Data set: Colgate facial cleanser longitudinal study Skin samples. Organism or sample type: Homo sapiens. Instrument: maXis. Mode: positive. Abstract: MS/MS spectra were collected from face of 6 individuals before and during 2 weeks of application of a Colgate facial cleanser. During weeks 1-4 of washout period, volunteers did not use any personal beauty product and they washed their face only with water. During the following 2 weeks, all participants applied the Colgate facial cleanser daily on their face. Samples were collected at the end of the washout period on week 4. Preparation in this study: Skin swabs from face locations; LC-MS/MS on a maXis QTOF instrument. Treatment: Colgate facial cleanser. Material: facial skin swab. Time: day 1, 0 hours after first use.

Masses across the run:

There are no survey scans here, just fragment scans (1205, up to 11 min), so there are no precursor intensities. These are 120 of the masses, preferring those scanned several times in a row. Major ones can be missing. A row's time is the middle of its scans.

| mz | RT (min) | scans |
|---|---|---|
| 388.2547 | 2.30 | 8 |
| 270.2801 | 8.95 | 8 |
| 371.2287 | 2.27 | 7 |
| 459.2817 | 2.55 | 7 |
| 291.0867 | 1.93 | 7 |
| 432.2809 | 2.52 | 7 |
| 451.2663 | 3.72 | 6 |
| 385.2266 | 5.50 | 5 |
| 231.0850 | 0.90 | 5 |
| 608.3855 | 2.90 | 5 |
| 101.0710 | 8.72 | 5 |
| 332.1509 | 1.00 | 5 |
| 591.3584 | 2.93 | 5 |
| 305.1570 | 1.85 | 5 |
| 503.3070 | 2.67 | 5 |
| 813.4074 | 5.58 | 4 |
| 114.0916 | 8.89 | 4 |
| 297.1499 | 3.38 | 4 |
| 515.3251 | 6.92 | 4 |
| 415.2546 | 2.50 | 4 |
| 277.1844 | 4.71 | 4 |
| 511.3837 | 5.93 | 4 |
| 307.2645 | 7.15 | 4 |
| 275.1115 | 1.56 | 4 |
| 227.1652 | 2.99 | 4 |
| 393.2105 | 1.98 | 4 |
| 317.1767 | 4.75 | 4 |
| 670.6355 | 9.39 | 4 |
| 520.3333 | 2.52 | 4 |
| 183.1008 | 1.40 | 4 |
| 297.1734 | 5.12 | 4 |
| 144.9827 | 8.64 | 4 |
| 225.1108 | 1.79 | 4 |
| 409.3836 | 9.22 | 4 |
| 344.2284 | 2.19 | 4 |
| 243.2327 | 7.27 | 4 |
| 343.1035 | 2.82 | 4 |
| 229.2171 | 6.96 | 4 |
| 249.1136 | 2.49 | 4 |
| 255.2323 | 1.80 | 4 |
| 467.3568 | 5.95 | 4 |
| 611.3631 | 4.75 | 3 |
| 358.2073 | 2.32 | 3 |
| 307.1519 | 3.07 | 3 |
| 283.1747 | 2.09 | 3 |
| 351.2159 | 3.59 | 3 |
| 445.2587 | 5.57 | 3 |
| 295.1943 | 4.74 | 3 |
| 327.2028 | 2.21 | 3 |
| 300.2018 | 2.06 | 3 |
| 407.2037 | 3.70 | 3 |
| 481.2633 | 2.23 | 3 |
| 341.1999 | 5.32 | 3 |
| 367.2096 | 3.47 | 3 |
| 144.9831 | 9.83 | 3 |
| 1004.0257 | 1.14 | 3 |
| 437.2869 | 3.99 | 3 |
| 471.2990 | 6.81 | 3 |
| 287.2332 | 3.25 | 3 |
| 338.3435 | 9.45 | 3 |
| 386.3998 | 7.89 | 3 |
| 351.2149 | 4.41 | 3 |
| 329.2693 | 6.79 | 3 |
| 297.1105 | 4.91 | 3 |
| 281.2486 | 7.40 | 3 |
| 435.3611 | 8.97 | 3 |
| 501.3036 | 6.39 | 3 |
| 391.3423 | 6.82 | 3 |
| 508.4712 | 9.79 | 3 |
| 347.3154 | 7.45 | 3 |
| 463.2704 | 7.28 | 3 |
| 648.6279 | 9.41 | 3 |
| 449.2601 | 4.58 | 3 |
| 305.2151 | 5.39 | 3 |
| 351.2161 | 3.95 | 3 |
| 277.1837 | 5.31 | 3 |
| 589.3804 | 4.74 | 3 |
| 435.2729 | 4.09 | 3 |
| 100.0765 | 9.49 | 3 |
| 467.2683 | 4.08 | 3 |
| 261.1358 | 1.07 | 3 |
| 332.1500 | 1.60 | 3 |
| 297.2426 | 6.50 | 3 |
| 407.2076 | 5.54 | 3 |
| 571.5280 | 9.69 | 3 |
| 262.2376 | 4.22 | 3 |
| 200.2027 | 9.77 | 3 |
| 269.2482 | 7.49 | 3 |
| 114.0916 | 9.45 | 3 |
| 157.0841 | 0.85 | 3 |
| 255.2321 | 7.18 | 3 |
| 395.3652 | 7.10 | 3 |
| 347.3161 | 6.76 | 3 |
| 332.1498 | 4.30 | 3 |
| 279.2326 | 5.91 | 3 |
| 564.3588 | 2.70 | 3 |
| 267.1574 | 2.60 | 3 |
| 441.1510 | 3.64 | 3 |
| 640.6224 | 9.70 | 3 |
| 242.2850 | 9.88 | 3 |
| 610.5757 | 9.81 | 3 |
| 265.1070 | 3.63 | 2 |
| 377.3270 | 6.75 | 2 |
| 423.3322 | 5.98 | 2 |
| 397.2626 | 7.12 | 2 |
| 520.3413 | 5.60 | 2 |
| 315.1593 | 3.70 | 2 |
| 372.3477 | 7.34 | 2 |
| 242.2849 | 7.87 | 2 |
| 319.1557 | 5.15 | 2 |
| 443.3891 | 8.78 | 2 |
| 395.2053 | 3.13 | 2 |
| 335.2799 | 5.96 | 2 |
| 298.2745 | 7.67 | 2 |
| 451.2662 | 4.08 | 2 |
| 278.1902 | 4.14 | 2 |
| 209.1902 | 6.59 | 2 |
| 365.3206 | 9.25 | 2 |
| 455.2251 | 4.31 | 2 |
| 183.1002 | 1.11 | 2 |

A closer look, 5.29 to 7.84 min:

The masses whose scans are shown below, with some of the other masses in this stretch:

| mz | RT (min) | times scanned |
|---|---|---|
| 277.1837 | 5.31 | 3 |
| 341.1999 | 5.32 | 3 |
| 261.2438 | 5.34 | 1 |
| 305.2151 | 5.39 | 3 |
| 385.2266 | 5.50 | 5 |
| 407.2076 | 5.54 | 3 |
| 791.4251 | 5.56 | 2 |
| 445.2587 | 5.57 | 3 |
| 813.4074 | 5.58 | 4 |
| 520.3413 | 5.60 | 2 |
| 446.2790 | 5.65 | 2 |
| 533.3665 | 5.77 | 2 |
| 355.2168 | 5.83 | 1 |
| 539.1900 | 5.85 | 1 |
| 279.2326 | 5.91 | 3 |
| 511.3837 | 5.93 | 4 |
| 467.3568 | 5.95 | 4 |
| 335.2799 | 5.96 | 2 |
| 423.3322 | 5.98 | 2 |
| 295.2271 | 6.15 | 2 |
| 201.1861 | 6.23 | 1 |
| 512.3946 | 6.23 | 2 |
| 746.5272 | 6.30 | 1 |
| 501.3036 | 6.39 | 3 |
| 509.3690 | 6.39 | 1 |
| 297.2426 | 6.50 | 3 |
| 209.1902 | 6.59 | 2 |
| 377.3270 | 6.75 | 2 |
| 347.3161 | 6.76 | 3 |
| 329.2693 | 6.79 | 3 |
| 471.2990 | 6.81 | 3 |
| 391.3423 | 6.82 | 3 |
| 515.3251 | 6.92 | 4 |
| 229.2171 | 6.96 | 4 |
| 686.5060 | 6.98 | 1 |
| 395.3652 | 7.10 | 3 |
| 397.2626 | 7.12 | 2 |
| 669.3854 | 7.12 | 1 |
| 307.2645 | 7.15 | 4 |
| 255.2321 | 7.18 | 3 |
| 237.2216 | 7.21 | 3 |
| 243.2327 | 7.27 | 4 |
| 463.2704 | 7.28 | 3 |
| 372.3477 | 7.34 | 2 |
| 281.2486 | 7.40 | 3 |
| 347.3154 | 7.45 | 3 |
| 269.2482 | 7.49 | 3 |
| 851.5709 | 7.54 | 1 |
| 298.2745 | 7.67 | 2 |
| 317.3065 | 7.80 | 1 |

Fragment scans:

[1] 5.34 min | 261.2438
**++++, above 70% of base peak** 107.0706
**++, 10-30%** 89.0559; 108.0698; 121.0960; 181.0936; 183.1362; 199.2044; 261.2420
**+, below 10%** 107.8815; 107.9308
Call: Ion C15H33O3+, likely [M+H]+ of C15H32O3; structure open. This scan alone may not settle the call. Estimated probability 0.78.
Fragment ions: 107.0706 C4H11O3+; 199.2044 C13H27O+ (loss of C2H6O2); 261.2420 precursor
Possible structures for C15H32O3 [M+H]+ (probability): 2-(2-undecoxyethoxy)ethanol, CCCCCCCCCCCOCCOCCO, p=32%; 2-(2-undecan-2-yloxyethoxy)ethanol, CCCCCCCCCC(C)OCCOCCO, p=3%; none of these, p=65%

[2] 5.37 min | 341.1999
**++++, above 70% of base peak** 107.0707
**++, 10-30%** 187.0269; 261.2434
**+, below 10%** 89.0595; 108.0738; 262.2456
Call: [M+H]+ of C15H32O6S; a weak lead is 2-(2-undecoxyethoxy)ethyl hydrogen sulfate, CCCCCCCCCCCOCCOCCOS(=O)(=O)O or something close to it. Estimated probability 0.59. Likely class: Organic sulfuric acids and derivatives.
Fragment ions: 89.0595 C4H9O2+; 107.0707 C4H11O3+; 187.0269 C4H11O6S+; 261.2434 C15H33O3+ (loss of SO3)

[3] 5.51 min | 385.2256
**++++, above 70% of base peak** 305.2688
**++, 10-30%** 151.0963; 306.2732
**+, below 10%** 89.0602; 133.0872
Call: [M+H]+ of C17H36O7S; a weak lead is 2-[2-(2-undecoxyethoxy)ethoxy]ethyl hydrogen sulfate, CCCCCCCCCCCOCCOCCOCCOS(=O)(=O)O or something close to it. Estimated probability 0.62. Likely class: Organic sulfuric acids and derivatives.
Fragment ions: 89.0602 C4H9O2+; 151.0963 C6H15O4+; 305.2688 C17H37O4+ (loss of SO3)

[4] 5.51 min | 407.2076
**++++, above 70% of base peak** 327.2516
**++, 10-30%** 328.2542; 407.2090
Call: Elutes with scan 3, and the two masses fit one molecule, C17H36O7S, as [M+H]+ there and [M+Na]+ here. That would make the ion C17H36NaO7S+.
Fragment ions: 327.2516 C17H36NaO4+ (loss of SO3); 407.2090 precursor
Possible structures for C17H36O7S [M+Na]+ (probability): 2-[2-(2-undecoxyethoxy)ethoxy]ethyl hydrogen sulfate, CCCCCCCCCCCOCCOCCOCCOS(=O)(=O)O, p=46%; none of these, p=54%

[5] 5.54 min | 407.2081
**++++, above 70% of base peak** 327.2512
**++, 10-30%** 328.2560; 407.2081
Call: Comes out with scan 3, and the two masses fit one molecule, C17H36O7S, as [M+H]+ there and [M+Na]+ here. The ion is then C17H36NaO7S+.
Fragment ions: 327.2512 C17H36NaO4+ (loss of SO3); 407.2081 precursor
Possible structures for C17H36O7S [M+Na]+ (probability): 2-[2-(2-undecoxyethoxy)ethoxy]ethyl hydrogen sulfate, CCCCCCCCCCCOCCOCCOCCOS(=O)(=O)O, p=46%; none of these, p=54%

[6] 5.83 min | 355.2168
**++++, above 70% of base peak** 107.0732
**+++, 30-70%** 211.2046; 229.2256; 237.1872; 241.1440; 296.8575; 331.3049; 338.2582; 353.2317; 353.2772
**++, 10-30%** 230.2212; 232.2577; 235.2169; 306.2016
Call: [M+H]+ of C22H27FN2O, probably CCC(=O)N(c1ccc(F)cc1)C1CCN(CCc2ccccc2)CC1. Much of the strong signal is not assigned to this ion.

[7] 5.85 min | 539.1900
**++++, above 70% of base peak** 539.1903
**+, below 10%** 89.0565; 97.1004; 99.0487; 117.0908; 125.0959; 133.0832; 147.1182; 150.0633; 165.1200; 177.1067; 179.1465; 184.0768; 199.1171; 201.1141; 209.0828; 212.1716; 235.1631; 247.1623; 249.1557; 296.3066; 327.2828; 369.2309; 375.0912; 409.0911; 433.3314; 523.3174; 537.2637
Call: Low-mass fragments fit 97.1004 C7H13+.

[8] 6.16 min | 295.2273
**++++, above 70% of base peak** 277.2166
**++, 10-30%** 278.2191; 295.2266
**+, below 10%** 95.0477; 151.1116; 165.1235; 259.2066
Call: Ion C18H31O3+, likely [M+H]+ of C18H30O3; structure open. Estimated probability 0.84.
Fragment ions: 95.0477 C6H7O+; 151.1116 C10H15O+; 259.2066 C18H27O+ (loss of 2 H2O); 277.2166 C18H29O2+ (loss of H2O); 295.2266 precursor

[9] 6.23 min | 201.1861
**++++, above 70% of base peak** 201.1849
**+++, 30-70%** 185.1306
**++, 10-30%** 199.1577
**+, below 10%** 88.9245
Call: Best ion formula, uncertain: C12H25O2+. This scan alone may not settle the call.

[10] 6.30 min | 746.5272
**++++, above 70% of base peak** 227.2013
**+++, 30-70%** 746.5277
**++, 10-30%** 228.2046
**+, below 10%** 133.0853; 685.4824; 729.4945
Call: Likely CCCCCCCCCCCC(=O)OCCOCCOCCOCCOCCOCCOCCOCCOCCOCCOCCOCCO or a close isomer (C36H72O14, [M+NH4]+). Estimated probability 0.71. Likely class: Fatty Acyls.
Fragment ions: 133.0853 C6H13O3+; 227.2013 C14H27O2+; 729.4945 C36H73O14+ (loss of NH3); 746.5277 precursor

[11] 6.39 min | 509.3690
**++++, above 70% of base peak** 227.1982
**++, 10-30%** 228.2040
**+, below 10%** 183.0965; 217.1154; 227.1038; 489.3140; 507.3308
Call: Best ion formula, uncertain: C26H53O9+. This scan alone may not settle the call. Much of the strong signal is not assigned to this ion.

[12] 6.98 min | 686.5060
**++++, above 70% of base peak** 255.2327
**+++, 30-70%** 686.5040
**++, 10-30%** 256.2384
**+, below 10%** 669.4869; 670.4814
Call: Ion C34H72NO12+, likely [M+NH4]+ of C34H68O12; structure open. Estimated probability 0.86. Likely class: Fatty Acyls.
Fragment ions: 255.2327 C16H31O2+; 686.5040 precursor
Possible structures for C34H68O12 [M+NH4]+ (probability): CCCCCCCCCCCCCC(=O)OCCOCCOCCOCCOCCOCCOCCOCCOCCOCCO, p=51%; none of these, p=49%

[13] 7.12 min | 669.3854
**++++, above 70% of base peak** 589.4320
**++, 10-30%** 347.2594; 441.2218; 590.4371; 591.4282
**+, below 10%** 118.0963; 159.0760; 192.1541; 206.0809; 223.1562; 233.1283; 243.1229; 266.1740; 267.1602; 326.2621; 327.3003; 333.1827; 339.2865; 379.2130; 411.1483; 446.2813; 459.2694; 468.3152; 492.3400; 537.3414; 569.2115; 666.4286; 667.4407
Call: [M+Na]+ of C30H62O12S; a weak lead is CCCCCCCCCCCCCCOCCOCCOCCOCCOCCOCCOCCOCCOS(=O)(=O)O or something close to it. This scan alone may not settle the call. Estimated probability 0.56.
Fragment ions: 243.1229 C12H19O5+; 379.2130 C18H35O6S+; 411.1483 C14H28NaO12+; 589.4320 C30H62NaO9+ (loss of SO3)

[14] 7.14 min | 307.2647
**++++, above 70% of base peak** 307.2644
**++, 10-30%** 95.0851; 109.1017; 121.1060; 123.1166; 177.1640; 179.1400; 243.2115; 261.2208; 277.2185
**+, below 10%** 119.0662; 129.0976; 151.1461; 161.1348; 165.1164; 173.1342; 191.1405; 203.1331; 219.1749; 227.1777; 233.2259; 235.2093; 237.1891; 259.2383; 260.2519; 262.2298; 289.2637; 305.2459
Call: A weak lead: FA 18:3 ethyl ester, C20H34O2, [M+H]+.

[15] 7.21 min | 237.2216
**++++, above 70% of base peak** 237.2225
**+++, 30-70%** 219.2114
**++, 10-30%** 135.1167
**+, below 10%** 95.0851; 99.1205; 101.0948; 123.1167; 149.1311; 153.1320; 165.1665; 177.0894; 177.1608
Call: Composition C16H29O+; not identified further. Estimated probability 1.00.
Fragment ions: 95.0851 C7H11+; 101.0948 C6H13O+; 123.1167 C9H15+; 135.1167 C10H15+; 149.1311 C11H17+ (loss of C5H12O); 219.2114 C16H27+ (loss of H2O); 237.2225 precursor

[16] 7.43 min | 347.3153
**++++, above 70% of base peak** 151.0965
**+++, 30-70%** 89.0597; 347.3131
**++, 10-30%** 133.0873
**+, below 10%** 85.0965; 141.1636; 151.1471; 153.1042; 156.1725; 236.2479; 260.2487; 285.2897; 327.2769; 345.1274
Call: Ion C20H43O4+, likely [M+H]+ of C20H42O4; structure open. Estimated probability 0.93. Likely class: Organooxygen compounds.
Fragment ions: 141.1636 C10H21+; 151.0965 C6H15O4+; 151.1471 C11H19+; 347.3131 precursor
Possible structures for C20H42O4 [M+H]+ (probability): 2-[2-(2-tetradecoxyethoxy)ethoxy]ethanol, CCCCCCCCCCCCCCOCCOCCOCCO, p=59%; none of these, p=41%

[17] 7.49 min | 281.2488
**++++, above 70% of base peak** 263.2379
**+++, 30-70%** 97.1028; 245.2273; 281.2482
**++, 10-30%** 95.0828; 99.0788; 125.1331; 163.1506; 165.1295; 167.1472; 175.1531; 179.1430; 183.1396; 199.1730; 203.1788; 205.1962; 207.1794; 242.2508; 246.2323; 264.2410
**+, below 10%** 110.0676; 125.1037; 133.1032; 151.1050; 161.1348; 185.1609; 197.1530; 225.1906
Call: Composition C18H33O2+; not identified further. Estimated probability 0.96.
Fragment ions: 125.1331 C9H17+; 179.1430 C12H19O+; 197.1530 C12H21O2+ (loss of C6H12); 203.1788 C15H23+; 205.1962 C15H25+ (loss of C3H8O2); 245.2273 C18H29+ (loss of 2 H2O); 263.2379 C18H31O+ (loss of H2O); 281.2482 precursor

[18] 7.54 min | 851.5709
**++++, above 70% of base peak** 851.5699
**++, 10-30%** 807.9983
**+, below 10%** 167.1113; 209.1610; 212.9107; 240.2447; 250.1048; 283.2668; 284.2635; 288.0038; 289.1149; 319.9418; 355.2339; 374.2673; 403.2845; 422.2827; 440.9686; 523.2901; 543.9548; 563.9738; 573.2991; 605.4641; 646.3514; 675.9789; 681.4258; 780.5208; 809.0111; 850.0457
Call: Best ion formula, uncertain: C42H84NaO15+. Another ion of the same compound would help confirm this.

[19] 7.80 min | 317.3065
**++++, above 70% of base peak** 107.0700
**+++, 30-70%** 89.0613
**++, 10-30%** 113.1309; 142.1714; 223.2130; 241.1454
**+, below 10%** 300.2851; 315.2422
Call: Best ion formula, uncertain: C19H41O3+. This scan alone may not settle the call. Estimated probability 0.71.
Fragment ions: 107.0700 C4H11O3+
Possible structures for C19H40O3 [M+H]+ (probability): 2-methoxy-3-pentadecoxypropan-1-ol, CCCCCCCCCCCCCCCOCC(CO)OC, p=9%; 2-(2-pentadecoxyethoxy)ethanol, CCCCCCCCCCCCCCCOCCOCCO, p=5%; none of these, p=86%

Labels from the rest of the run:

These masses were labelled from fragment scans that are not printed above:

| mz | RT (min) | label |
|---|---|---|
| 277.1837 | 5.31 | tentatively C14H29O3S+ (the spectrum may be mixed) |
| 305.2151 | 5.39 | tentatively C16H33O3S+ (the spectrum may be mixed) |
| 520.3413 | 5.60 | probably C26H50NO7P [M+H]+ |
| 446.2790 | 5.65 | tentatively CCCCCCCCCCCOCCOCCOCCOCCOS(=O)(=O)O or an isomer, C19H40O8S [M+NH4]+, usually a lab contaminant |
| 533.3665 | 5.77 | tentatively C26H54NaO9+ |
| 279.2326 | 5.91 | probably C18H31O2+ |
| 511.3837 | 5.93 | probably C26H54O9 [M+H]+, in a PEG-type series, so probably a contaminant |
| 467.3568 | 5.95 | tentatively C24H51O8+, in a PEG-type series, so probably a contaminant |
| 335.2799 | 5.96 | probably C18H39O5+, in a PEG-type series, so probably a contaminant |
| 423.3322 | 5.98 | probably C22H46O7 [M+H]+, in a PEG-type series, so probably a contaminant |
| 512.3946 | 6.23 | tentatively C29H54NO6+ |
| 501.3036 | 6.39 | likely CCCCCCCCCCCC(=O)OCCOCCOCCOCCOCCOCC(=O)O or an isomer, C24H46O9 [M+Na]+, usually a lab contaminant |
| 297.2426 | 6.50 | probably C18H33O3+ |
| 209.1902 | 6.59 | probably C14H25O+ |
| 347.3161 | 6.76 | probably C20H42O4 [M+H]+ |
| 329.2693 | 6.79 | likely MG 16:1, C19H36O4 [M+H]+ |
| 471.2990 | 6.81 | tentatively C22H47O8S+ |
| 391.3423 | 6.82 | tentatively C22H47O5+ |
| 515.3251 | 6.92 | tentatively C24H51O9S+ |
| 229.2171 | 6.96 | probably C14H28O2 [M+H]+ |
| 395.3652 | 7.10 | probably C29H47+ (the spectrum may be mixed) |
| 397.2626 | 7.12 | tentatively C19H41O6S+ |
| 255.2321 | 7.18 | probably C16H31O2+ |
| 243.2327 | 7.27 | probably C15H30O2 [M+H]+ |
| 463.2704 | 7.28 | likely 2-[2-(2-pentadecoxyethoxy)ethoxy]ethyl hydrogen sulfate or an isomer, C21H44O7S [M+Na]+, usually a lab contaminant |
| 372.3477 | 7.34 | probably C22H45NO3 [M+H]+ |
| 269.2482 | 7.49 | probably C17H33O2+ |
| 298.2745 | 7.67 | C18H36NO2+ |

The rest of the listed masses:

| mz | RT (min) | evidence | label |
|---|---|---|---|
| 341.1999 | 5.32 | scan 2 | tentatively 2-(2-undecoxyethoxy)ethyl hydrogen sulfate or an isomer, C15H32O6S [M+H]+, usually a lab contaminant |
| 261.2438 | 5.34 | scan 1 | probably C15H32O3 [M+H]+ |
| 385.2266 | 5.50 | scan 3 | tentatively 2-[2-(2-undecoxyethoxy)ethoxy]ethyl hydrogen sulfate or an isomer, C17H36O7S [M+H]+, usually a lab contaminant |
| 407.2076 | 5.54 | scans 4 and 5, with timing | probably [M+Na]+ of the molecule that gives 385.2266 (C17H36O7S), usually a lab contaminant |
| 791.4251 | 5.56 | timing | probably [2M+Na]+ of the molecule that gives 385.2266 (C17H36O7S), usually a lab contaminant |
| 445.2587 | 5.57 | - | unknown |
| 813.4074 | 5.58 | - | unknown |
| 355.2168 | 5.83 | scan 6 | likely CCC(=O)N(c1ccc(F)cc1)C1CCN(CCc2ccccc2)CC1, C22H27FN2O [M+H]+ (the spectrum may be mixed) |
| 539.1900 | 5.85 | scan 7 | unknown |
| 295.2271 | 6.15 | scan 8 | probably C18H30O3 [M+H]+ |
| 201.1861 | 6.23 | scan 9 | tentatively C12H25O2+ |
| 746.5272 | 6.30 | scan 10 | likely CCCCCCCCCCCC(=O)OCCOCCOCCOCCOCCOCCOCCOCCOCCOCCOCCOCCO or an isomer, C36H72O14 [M+NH4]+, usually a lab contaminant |
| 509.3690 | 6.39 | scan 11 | tentatively C26H53O9+ (the spectrum may be mixed) |
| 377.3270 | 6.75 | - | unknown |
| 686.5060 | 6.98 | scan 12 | probably C34H68O12 [M+NH4]+ |
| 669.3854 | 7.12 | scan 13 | tentatively CCCCCCCCCCCCCCOCCOCCOCCOCCOCCOCCOCCOCCOS(=O)(=O)O or an isomer, C30H62O12S [M+Na]+, usually a lab contaminant |
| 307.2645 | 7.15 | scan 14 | tentatively FA 18:3 ethyl ester, C20H34O2 [M+H]+ |
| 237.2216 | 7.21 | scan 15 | C16H29O+ |
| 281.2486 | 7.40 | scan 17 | C18H33O2+ |
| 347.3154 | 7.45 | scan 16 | probably C20H42O4 [M+H]+ |
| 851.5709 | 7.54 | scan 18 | tentatively C42H84NaO15+ |
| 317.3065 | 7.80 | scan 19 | tentatively C19H41O3+ |

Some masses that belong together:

- At 5.50 min, 3 masses probably come from one molecule, tentatively 2-[2-(2-undecoxyethoxy)ethoxy]ethyl hydrogen sulfate or an isomer (C17H36O7S), usually a lab contaminant: 385.2266 [M+H]+, 407.2076 [M+Na]+ and 791.4251 [2M+Na]+.